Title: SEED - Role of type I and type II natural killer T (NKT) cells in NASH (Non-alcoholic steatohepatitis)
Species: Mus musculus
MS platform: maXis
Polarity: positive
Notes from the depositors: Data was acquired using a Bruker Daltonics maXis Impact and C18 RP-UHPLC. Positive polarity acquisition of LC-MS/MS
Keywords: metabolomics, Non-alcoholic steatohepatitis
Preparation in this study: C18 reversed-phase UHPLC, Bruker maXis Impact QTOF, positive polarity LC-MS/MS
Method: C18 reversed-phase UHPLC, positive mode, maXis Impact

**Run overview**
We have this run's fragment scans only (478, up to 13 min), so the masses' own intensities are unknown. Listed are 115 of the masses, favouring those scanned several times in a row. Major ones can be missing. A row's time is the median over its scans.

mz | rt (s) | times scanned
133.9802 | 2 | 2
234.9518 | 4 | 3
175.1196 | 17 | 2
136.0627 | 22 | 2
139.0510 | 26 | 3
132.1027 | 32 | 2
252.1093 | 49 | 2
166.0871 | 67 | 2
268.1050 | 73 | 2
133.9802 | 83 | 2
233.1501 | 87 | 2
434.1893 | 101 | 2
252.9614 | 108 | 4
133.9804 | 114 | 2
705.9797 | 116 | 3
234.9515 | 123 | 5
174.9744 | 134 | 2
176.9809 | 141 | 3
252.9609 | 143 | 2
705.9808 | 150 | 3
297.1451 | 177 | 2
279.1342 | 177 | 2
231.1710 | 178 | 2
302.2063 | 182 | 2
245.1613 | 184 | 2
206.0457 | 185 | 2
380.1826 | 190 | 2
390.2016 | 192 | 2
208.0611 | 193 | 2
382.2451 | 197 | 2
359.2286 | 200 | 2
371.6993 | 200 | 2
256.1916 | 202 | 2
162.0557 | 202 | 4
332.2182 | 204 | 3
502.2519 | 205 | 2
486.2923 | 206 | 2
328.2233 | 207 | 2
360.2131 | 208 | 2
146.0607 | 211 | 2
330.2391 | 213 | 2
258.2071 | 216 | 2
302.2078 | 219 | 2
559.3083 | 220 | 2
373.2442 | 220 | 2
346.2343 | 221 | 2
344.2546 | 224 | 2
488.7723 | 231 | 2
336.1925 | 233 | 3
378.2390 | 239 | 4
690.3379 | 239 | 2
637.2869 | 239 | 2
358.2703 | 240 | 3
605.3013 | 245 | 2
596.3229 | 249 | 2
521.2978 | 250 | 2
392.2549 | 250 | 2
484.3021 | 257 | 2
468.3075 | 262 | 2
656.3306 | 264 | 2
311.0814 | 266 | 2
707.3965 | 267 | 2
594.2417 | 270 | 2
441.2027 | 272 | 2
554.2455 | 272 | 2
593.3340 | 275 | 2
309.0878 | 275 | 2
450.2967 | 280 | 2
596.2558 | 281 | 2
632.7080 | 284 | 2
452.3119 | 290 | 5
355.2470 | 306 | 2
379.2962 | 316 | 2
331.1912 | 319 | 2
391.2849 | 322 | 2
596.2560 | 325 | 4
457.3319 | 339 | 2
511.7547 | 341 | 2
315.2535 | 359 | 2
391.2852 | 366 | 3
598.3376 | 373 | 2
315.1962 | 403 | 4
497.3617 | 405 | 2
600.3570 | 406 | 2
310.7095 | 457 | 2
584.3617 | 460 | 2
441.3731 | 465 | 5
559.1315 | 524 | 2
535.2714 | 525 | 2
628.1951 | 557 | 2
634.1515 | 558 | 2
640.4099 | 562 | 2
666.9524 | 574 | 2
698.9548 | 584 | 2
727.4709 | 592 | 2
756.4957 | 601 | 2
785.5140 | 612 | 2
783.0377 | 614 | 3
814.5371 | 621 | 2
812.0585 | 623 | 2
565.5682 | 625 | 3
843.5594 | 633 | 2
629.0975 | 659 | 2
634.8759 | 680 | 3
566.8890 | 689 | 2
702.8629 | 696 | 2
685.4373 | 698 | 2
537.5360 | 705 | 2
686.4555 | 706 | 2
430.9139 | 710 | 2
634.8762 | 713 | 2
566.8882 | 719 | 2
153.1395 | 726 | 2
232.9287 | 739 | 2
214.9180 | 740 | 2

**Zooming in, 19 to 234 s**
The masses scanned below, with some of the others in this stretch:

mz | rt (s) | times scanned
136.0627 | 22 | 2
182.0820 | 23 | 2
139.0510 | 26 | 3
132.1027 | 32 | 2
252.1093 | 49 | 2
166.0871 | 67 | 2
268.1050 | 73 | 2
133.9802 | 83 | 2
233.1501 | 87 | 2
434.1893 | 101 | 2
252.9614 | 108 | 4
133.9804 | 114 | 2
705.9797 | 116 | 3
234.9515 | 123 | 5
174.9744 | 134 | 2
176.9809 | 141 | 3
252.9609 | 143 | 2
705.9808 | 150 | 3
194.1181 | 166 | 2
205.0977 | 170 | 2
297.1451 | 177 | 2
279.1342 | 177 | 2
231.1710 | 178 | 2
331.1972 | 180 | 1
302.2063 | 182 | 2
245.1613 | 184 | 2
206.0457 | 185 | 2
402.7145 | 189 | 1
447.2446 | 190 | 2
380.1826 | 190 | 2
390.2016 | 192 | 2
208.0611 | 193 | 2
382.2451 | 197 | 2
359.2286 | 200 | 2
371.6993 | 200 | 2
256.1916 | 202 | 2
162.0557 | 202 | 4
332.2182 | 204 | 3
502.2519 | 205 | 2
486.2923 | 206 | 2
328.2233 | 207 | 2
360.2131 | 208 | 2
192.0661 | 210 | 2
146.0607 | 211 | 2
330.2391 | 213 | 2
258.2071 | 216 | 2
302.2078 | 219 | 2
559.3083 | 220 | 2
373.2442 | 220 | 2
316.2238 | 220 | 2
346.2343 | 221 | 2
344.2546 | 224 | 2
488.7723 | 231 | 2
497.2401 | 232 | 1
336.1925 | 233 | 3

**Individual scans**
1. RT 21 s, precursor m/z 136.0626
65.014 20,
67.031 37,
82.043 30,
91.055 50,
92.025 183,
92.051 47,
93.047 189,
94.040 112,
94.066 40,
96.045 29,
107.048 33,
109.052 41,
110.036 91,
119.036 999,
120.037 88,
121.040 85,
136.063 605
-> Composition C5H6N5+; not identified further. (p = 1.00). Class: Imidazopyrimidines.
Annotated peaks:
  92.025 C4H2N3+ loss of CH4N2
  94.040 C4H4N3+ loss of CH2N2
  109.052 C4H5N4+ loss of HCN
  119.036 C5H3N4+ loss of NH3
  136.063 C5H6N5+ precursor

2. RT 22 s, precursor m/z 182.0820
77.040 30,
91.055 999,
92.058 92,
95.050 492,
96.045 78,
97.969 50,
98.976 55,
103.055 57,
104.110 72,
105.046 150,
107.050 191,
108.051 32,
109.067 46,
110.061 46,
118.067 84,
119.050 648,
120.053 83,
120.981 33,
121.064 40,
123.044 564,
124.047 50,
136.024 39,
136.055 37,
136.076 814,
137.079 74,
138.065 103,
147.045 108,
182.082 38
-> Level 2: Tyrosine | C9H11NO3 | [M+H]+ | Oc1ccc(CC(N)C(=O)O)cc1.
Annotated peaks:
  91.055 C7H7+ benzyl/tropylium
  95.050 C6H7O+ loss of C3H5NO2
  103.055 C8H7+ loss of CH5NO3
  107.050 C7H7O+ hydroxybenzyl
  119.050 C8H7O+ loss of CH5NO2
  123.044 C7H7O2+ loss of C2H5NO
  136.076 C8H10NO+ tyrosine immonium
  147.045 C9H7O2+ loss of H2O + NH3
  182.082 C9H12NO3+ precursor

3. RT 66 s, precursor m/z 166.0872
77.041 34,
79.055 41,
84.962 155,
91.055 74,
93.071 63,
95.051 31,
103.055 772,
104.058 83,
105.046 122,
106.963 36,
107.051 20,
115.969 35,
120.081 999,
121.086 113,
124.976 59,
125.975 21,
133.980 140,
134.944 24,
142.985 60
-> Best structure, with high confidence: Phenylalanine, NC(Cc1ccccc1)C(=O)O (C9H11NO2, [M+H]+). (p = 0.91). Class: Carboxylic acids and derivatives.
Chance of each structure for C9H11NO2 [M+H]+:
  Phenylalanine, NC(Cc1ccccc1)C(=O)O (0.91)
  something else (0.09)
Annotated peaks:
  79.055 C6H7+ loss of C3H5NO2
  91.055 C7H7+ benzyl/tropylium
  93.071 C7H9+ loss of C2H3NO2
  103.055 C8H7+ loss of CH5NO2
  120.081 C8H10N+ phenylalanine immonium

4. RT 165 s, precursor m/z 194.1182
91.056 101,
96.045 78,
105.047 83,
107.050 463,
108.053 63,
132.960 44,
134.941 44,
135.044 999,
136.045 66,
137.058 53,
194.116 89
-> Composition C11H16NO2+; not identified further. (p = 1.00).
Chance of each structure:
  (4-carboxyphenyl)methyl-trimethylazanium, C[N+](C)(C)Cc1ccc(C(=O)O)cc1 as [M]+ (0.14)
  2-phenyl-2-(trimethylazaniumyl)acetate, C[N+](C)(C)C(C(=O)[O-])c1ccccc1 as [M+H]+ (0.03)
  C[N+](C)(C)CC(=O)c1ccc(O)cc1 as [M]+ (in silico) (0.03)
  something else (0.80)
Annotated peaks:
  91.056 C7H7+ loss of C4H9NO2
  96.045 C5H6NO+ loss of C6H10O
  107.050 C7H7O+ loss of C4H9NO
  135.044 C8H7O2+ loss of C3H9N
  194.116 C11H16NO2+ precursor

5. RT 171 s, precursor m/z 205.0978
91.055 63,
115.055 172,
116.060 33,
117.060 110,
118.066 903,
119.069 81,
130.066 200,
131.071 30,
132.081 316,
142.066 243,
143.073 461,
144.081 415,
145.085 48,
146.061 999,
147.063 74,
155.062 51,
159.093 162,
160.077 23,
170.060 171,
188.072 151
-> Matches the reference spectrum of Tryptophan. Formula C11H12N2O2, ion [M+H]+, structure NC(Cc1c[nH]c2ccccc12)C(=O)O. A positional isomer or stereoisomer could give the same spectrum.
Annotated peaks:
  91.055 C7H7+ loss of C4H6N2O2
  115.055 C9H7+ loss of C2H6N2O2
  118.066 C8H8N+ loss of C3H5NO2
  130.066 C9H8N+ indolylmethyl (quinolinium)
  132.081 C9H10N+ loss of C2H3NO2
  142.066 C10H8N+ loss of CH5NO2
  143.073 C10H9N+•
  144.081 C10H10N+ loss of CH3NO2
  146.061 C9H8NO+ loss of C2H5NO
  159.093 C10H11N2+ tryptophan immonium
  170.060 C11H8NO+ loss of H2O + NH3
  188.072 C11H10NO2+ loss of NH3

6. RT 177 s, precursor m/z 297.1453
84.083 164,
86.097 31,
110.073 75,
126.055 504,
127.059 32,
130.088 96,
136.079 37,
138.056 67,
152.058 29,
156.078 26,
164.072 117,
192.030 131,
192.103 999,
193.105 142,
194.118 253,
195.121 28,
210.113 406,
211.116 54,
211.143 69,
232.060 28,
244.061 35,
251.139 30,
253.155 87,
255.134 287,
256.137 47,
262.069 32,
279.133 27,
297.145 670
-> C14H21N2O5+; most likely C14H20N2O5 as [M+H]+. No structure assigned. (p = 0.95). Class: Carboxylic acids and derivatives.
Chance of each structure for C14H20N2O5 [M+H]+:
  CC(=O)NC(CCCCn1cc(O)c(=O)cc1C)C(=O)O (in silico) (0.07)
  CC(=O)NC(CCCCn1ccc(=O)c(O)c1C)C(=O)O (in silico) (0.05)
  CC(=O)NC(CCCCNCC(=O)c1ccco1)C(=O)O (in silico) (0.04)
  something else (0.84)
Annotated peaks:
  126.055 C6H8NO2+ loss of C8H13NO3
  130.088 C6H12NO2+ loss of C8H9NO3
  138.056 C7H8NO2+ loss of C7H13NO3
  164.072 C9H10NO2+ loss of C5H11NO3
  192.103 C11H14NO2+ loss of C3H7NO3
  194.118 C11H16NO2+ loss of C3H5NO3
  210.113 C11H16NO3+ loss of C3H5NO2
  253.155 C13H21N2O3+ loss of CO2
  255.134 C12H19N2O4+ loss of C2H2O
  297.145 C14H21N2O5+ precursor

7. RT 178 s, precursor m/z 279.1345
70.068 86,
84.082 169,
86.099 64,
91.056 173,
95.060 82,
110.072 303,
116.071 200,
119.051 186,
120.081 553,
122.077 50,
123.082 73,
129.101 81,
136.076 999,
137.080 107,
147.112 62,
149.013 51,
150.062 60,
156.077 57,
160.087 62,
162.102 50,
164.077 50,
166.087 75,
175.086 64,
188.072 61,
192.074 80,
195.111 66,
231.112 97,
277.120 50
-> Elutes with scan 6, and together they fit one molecule, C14H20N2O5, as [M+H]+ there and [M+H-H2O]+ here. The ion is then C14H19N2O4+.
Chance of each structure for C14H18N2O4 [M+H]+:
  tyrosyl-proline, NC(Cc1ccc(O)cc1)C(=O)N1CCCC1C(=O)O (0.27)
  prolyltyrosine, O=C(O)C(Cc1ccc(O)cc1)NC(=O)C1CCCN1 (0.05)
  something else (0.68)
Annotated peaks:
  84.082 C5H10N+ loss of C9H9NO4
  116.071 C5H10NO2+ loss of C9H9NO2
  119.051 C8H7O+ loss of C6H12N2O3
  120.081 C8H10N+ loss of C6H9NO4
  123.082 C8H11O+ loss of C6H8N2O3
  136.076 C8H10NO+ loss of C6H9NO3
  166.087 C9H12NO2+ loss of C5H7NO2
  188.072 C11H10NO2+ loss of C3H9NO2

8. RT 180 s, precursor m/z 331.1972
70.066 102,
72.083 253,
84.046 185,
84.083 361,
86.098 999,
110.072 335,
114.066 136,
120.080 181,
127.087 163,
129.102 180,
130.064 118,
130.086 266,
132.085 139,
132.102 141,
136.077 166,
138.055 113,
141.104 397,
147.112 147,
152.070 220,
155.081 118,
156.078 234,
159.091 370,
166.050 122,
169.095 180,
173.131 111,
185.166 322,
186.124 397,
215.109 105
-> C14H27N4O5+; most likely C14H26N4O5 as [M+H]+. No structure assigned. (p = 0.90).
Annotated peaks:
  70.066 C4H8N+
  110.072 C5H8N3+
  114.066 C4H8N3O+
  127.087 C6H11N2O+
  129.102 C6H13N2O+
  132.102 C6H14NO2+ loss of C8H13N3O3
  136.077 C8H10NO+ loss of C6H17N3O4
  138.055 C7H8NO2+ loss of C7H19N3O3
  141.104 C7H13N2O+ loss of C7H14N2O4
  152.070 C6H8N4O+•
  156.078 C6H10N3O2+ loss of C8H17NO3
  166.050 C8H8NO3+
  185.166 C10H21N2O+ loss of C4H6N2O4
  186.124 C8H16N3O2+ loss of C6H11NO3

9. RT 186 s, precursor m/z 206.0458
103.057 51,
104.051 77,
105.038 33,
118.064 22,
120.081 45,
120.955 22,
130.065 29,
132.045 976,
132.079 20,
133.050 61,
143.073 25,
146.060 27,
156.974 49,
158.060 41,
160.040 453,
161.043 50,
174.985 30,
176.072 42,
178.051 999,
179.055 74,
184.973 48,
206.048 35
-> Putatively xanthurenic acid (C10H7NO4, [M+H]+): c1c(C(=O)O)nc2c(O)cccc2c1O No standard was run, so an isomer is possible. (Quinolines and derivatives).
Annotated peaks:
  104.051 C7H6N+ loss of C3H2O4
  132.045 C8H6NO+ loss of C2H2O3
  160.040 C9H6NO2+ loss of CH2O2
  178.051 C9H8NO3+ loss of CO
  206.048 C10H8NO4+ precursor

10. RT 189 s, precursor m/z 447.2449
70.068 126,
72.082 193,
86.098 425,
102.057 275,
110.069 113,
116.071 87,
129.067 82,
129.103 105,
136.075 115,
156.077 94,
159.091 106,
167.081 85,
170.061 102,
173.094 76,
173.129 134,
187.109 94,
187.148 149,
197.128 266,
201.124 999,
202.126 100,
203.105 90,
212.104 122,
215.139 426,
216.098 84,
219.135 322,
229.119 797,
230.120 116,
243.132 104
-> C19H35N4O8+; most likely C19H34N4O8 as [M+H]+. No structure assigned. (p = 0.93).
Chance of each structure for C19H34N4O8 [M+H]+:
  CC(C)CC(NC(=O)C(CCC(=O)O)NC(=O)C(N)C(C)C)C(=O)NC(CO)C(=O)O (in silico) (0.12)
  CCC(C)C(NC(=O)C(CCC(=O)O)NC(=O)C(N)C(C)C)C(=O)NC(CO)C(=O)O (in silico) (0.05)
  something else (0.83)
Annotated peaks:
  116.071 C5H10NO2+
  129.067 C5H9N2O2+
  129.103 C6H13N2O+
  136.075 C6H8N4+•
  156.077 C6H10N3O2+
  170.061 C11H8NO+
  173.129 C8H17N2O2+
  187.109 C8H15N2O3+
  201.124 C9H17N2O3+
  212.104 C9H14N3O3+
  215.139 C10H19N2O3+
  216.098 C8H14N3O4+
  219.135 C9H19N2O4+
  229.119 C10H17N2O4+
  243.132 C6H19N4O6+

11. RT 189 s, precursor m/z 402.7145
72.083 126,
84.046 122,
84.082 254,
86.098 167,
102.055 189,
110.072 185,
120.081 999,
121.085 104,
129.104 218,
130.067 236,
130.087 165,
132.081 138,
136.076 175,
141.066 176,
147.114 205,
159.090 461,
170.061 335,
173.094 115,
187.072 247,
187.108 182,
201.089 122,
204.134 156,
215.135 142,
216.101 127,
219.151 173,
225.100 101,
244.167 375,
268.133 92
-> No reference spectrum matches. Formula: undetermined. By mass alone: 147.114 C6H15N2O2+, 141.066 C6H9N2O2+, 132.081 C9H10N+, 130.087 C6H12NO2+, 120.081 C8H10N+, 102.055 C4H8NO2+, 84.082 C5H10N+. Commonly read as 120.081 (phenylalanine immonium), 84.082 (lysine or pipecolate immonium), though other structures fit.

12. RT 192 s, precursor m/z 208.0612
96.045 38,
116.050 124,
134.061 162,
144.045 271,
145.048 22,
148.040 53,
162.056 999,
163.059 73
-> C10H10NO4+; most likely C10H9NO4 as [M+H]+. No structure assigned. (p = 1.00). Class: Indoles and derivatives.
Chance of each structure for C10H9NO4 [M+H]+:
  2-(7-hydroxy-2-oxo-1,3-dihydroindol-3-yl)acetic acid, O=C(O)CC1C(=O)Nc2c(O)cccc21 (0.14)
  2-(6-hydroxy-2-oxo-1,3-dihydroindol-3-yl)acetic acid, O=C(O)CC1C(=O)Nc2cc(O)ccc21 (0.05)
  2-(5-hydroxy-2-oxo-1,3-dihydroindol-3-yl)acetic acid, O=C(O)CC1C(=O)Nc2ccc(O)cc21 (in silico) (0.03)
  something else (0.78)
Annotated peaks:
  116.050 C8H6N+ loss of C2H4O4
  134.061 C8H8NO+ loss of C2H2O3
  144.045 C9H6NO+ loss of CH2O2 + H2O
  148.040 C8H6NO2+ loss of C2H4O2
  162.056 C9H8NO2+ loss of CH2O2

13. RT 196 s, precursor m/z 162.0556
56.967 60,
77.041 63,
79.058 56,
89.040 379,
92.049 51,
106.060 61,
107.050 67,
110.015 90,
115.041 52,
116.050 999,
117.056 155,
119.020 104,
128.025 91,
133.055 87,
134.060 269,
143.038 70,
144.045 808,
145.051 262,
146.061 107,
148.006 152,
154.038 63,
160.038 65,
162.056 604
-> Composition C9H8NO2+; not identified further. (p = 1.00). Class: Quinolines and derivatives. Possibly formed in the source.
Annotated peaks:
  89.040 C7H5+ loss of C2H3NO2
  92.049 C6H6N+ loss of C3H2O2
  107.050 C7H7O+ loss of C2HNO
  116.050 C8H6N+ loss of CH2O2
  134.060 C8H8NO+ loss of CO
  144.045 C9H6NO+ loss of H2O
  162.056 C9H8NO2+ precursor

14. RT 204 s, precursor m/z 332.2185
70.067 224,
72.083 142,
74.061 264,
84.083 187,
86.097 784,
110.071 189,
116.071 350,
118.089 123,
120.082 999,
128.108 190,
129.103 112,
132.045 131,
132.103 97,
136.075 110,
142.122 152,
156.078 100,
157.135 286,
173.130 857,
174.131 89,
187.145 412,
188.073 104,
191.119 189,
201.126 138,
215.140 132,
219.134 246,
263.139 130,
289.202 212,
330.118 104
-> C15H30N3O5+; most likely C15H29N3O5 as [M+H]+. No structure assigned. (p = 0.93).
Annotated peaks:
  74.061 C3H8NO+
  86.097 C5H12N+
  116.071 C5H10NO2+
  120.082 C8H10N+
  128.108 C7H14NO+
  129.103 C6H13N2O+
  132.045 C8H6NO+
  132.103 C6H14NO2+
  156.078 C6H10N3O2+ loss of C9H20O3
  157.135 C8H17N2O+ loss of C7H13NO4
  173.130 C8H17N2O2+ loss of C7H13NO3
  187.145 C9H19N2O2+ loss of C6H11NO3
  215.140 C10H19N2O3+ loss of C5H11NO2
  219.134 C9H19N2O4+ loss of C6H11NO

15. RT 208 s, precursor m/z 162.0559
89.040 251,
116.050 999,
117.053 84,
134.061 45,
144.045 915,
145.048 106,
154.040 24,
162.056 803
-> C9H8NO2+; most likely C9H7NO2 as [M+H]+. No structure assigned. (p = 0.99).
Annotated peaks:
  89.040 C7H5+ loss of C2H3NO2
  116.050 C8H6N+ loss of CH2O2
  134.061 C8H8NO+ loss of CO
  144.045 C9H6NO+ loss of H2O
  162.056 C9H8NO2+ precursor

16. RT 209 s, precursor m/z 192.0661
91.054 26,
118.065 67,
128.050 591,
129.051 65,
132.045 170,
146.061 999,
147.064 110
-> [M+H]+ of (2-oxo-2,3-dihydro-1H-indol-3-yl)acetic acid (C10H9NO3); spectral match. O=C(O)CC1C(=O)Nc2ccccc21 Could also be 2-oxo-1,2,3,4-tetrahydroquinoline-4-carboxylic acid (O=C1CC(C(=O)O)c2ccccc2N1). Belongs to Indoles and derivatives.
Annotated peaks:
  91.054 C7H7+ loss of C3H3NO3
  118.065 C8H8N+ loss of C2H2O3
  128.050 C9H6N+ loss of CH2O2 + H2O
  132.045 C8H6NO+ loss of C2H4O2
  146.061 C9H8NO+ loss of CH2O2

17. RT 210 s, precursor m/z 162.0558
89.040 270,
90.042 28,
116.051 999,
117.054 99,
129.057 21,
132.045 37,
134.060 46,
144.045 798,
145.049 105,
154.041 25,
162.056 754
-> C9H8NO2+; most likely C9H7NO2 as [M+H]+. No structure assigned. (p = 0.99). Class: Quinolines and derivatives.
Chance of each structure for C9H7NO2 [M+H]+:
  2,8-Quinolinediol, O=c1ccc2cccc(O)c2[nH]1 (0.14)
  quinoline-2,6-diol, Oc1ccc2nc(O)ccc2c1 (0.04)
  Quinoline-4,8-diol, Oc1ccnc2c(O)cccc12 (0.04)
  something else (0.78)
Annotated peaks:
  89.040 C7H5+ loss of C2H3NO2
  116.051 C8H6N+ loss of CH2O2
  134.060 C8H8NO+ loss of CO
  144.045 C9H6NO+ loss of H2O
  162.056 C9H8NO2+ precursor

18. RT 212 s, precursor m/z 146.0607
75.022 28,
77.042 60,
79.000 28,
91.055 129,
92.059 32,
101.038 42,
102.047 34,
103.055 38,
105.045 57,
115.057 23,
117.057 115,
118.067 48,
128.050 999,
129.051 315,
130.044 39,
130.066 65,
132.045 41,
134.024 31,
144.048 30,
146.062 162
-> Composition C9H8NO+; not identified further. (p = 1.00). Class: Isoquinolines and derivatives. Possibly formed in the source.
Annotated peaks:
  91.055 C7H7+ loss of C2HNO
  101.038 C8H5+ loss of CH3NO
  117.057 C8H7N+•
  128.050 C9H6N+ loss of H2O
  132.045 C8H6NO+ loss of CH2
  146.062 C9H8NO+ precursor

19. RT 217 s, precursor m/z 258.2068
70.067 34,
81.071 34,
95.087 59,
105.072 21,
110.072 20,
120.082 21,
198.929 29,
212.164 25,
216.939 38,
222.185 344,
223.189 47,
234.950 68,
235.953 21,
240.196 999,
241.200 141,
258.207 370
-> C14H28NO3+; most likely C14H27NO3 as [M+H]+. No structure assigned. (p = 0.92).
Chance of each structure for C14H27NO3 [M+H]+:
  CC1NC(CCCCCCCC(=O)O)CCC1O (0.21)
  something else (0.79)
Annotated peaks:
  95.087 C7H11+ loss of C7H17NO3
  222.185 C14H24NO+ loss of 2 H2O
  240.196 C14H26NO2+ loss of H2O
  258.207 C14H28NO3+ precursor

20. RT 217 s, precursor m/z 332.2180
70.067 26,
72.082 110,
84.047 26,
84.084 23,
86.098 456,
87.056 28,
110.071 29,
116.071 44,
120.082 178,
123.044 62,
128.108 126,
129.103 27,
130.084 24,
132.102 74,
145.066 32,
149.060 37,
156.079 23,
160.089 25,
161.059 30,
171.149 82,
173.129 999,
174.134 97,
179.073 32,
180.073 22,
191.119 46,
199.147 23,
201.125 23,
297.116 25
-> C15H30N3O5+; most likely C15H29N3O5 as [M+H]+. No structure assigned. (p = 0.90). Class: Carboxylic acids and derivatives.
Chance of each structure for C15H29N3O5 [M+H]+:
  Ser-Ile-Ile, CCC(C)C(NC(=O)C(NC(=O)C(N)CO)C(C)CC)C(=O)O (0.16)
  Ser-Ile-Leu, CCC(C)C(NC(=O)C(N)CO)C(=O)NC(CC(C)C)C(=O)O (0.10)
  Ser-Leu-Leu, CC(C)CC(NC(=O)C(CC(C)C)NC(=O)C(N)CO)C(=O)O (0.04)
  Ser-Leu-Ile, CCC(C)C(NC(=O)C(CC(C)C)NC(=O)C(N)CO)C(=O)O (0.04)
  something else (0.66)
Annotated peaks:
  86.098 C5H12N+
  116.071 C5H10NO2+
  120.082 C8H10N+
  123.044 C7H7O2+
  128.108 C7H14NO+
  132.102 C6H14NO2+
  171.149 C9H19N2O+ loss of C6H11NO4
  173.129 C8H17N2O2+ loss of C7H13NO3

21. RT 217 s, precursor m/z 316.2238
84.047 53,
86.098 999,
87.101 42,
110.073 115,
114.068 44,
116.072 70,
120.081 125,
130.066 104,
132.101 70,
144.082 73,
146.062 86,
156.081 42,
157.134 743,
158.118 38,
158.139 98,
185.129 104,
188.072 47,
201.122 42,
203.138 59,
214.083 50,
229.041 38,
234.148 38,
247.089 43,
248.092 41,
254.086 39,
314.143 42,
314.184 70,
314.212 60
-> C15H30N3O4+; most likely C15H29N3O4 as [M+H]+. No structure assigned. (p = 0.94).
Annotated peaks:
  86.098 C5H12N+
  116.072 C5H10NO2+
  120.081 C8H10N+
  130.066 C9H8N+
  144.082 C10H10N+
  146.062 C9H8NO+
  156.081 C11H10N+
  157.134 C8H17N2O+ loss of C7H13NO3
  185.129 C9H17N2O2+ loss of C6H13NO2

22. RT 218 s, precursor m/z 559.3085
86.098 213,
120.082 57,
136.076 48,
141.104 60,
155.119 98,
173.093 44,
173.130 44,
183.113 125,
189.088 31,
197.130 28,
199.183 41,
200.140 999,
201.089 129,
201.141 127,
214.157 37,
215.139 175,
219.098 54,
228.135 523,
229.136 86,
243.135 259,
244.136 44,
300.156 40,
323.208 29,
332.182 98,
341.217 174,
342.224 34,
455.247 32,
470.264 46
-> C24H43N6O9+; most likely C24H42N6O9 as [M+H]+. No structure assigned. (p = 0.96).
Annotated peaks:
  86.098 C5H12N+
  120.082 C8H10N+
  136.076 C8H10NO+
  141.104 C7H13N2O+
  155.119 C8H15N2O+
  173.093 C7H13N2O3+
  173.130 C8H17N2O2+
  183.113 C9H15N2O2+
  200.140 C9H18N3O2+
  215.139 C10H19N2O3+
  219.098 C8H15N2O5+
  228.135 C10H18N3O3+
  243.135 C11H19N2O4+
  470.264 C21H36N5O7+ loss of C3H7NO2

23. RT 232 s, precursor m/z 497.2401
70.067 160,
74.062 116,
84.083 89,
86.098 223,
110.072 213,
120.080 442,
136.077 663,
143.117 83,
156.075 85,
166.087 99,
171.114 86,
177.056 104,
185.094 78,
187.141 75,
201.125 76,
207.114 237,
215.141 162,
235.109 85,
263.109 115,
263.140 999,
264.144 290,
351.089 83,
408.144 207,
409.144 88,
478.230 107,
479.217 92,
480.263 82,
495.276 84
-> Ion formula probably C26H33N4O6+. (p = 0.59).
Annotated peaks:
  110.072 C5H8N3+
  120.080 C8H10N+
  136.077 C8H10NO+
  166.087 C9H12NO2+
  171.114 C8H15N2O2+
  177.056 C10H9O3+
  185.094 C8H13N2O3+
  201.125 C9H17N2O3+
  207.114 C11H15N2O2+
  215.141 C10H19N2O3+
  235.109 C12H15N2O3+
  263.109 C18H15O2+
  263.140 C14H19N2O3+
  351.089 C20H15O6+ loss of C6H18N4
  408.144 C21H20N4O5+•

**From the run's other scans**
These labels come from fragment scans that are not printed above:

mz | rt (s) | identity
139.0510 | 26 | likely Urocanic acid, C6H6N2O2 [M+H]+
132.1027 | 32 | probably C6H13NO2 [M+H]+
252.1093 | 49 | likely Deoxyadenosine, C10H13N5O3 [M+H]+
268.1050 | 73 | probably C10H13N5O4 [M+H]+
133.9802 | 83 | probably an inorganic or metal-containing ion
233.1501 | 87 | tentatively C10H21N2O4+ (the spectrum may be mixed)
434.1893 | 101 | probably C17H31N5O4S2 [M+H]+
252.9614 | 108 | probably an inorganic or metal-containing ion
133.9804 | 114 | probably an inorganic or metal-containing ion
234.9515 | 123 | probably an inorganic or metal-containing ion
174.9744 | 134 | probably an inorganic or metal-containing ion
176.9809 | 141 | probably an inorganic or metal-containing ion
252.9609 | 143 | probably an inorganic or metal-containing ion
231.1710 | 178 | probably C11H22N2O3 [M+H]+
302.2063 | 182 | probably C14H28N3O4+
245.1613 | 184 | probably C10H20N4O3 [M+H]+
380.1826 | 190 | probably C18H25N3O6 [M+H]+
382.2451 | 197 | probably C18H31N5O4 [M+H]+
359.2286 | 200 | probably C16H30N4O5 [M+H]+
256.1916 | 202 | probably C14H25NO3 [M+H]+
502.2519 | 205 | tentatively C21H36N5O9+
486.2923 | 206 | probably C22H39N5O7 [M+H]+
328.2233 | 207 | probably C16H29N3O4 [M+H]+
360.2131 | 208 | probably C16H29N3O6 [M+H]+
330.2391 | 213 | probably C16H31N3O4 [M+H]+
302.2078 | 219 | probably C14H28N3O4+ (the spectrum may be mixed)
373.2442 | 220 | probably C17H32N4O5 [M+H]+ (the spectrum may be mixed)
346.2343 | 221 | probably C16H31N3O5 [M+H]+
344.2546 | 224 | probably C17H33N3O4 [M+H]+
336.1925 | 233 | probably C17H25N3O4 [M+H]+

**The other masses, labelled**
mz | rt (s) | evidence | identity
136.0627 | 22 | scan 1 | C5H6N5+
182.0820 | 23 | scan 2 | putatively Tyrosine, C9H11NO3 [M+H]+
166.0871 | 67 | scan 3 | Phenylalanine, C9H11NO2 [M+H]+
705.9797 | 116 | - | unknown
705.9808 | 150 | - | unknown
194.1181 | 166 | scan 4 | C11H16NO2+
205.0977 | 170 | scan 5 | putatively Tryptophan, C11H12N2O2 [M+H]+
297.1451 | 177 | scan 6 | probably C14H20N2O5 [M+H]+
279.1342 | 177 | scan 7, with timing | probably [M+H-H2O]+ of the molecule that gives 297.1451 (C14H20N2O5)
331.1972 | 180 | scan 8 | probably C14H26N4O5 [M+H]+
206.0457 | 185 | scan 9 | putatively xanthurenic acid, C10H7NO4 [M+H]+
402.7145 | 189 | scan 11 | unknown
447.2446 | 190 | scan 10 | probably C19H34N4O8 [M+H]+
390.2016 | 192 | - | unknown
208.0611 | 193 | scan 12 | probably C10H9NO4 [M+H]+
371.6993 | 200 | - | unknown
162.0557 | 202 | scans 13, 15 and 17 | probably C9H7NO2 [M+H]+
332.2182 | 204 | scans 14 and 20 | probably C15H29N3O5 [M+H]+
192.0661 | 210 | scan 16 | putatively (2-oxo-2,3-dihydro-1H-indol-3-yl)acetic acid or an isomer, C10H9NO3 [M+H]+
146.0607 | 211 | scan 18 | C9H8NO+
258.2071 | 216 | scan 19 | probably C14H27NO3 [M+H]+
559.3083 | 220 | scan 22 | probably C24H42N6O9 [M+H]+
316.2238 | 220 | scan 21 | probably C15H29N3O4 [M+H]+
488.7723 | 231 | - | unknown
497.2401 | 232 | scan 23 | tentatively C26H33N4O6+

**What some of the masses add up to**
- At 177 s, 2 masses probably come from one molecule, C14H20N2O5: 297.1451 [M+H]+ and 279.1342 [M+H-H2O]+.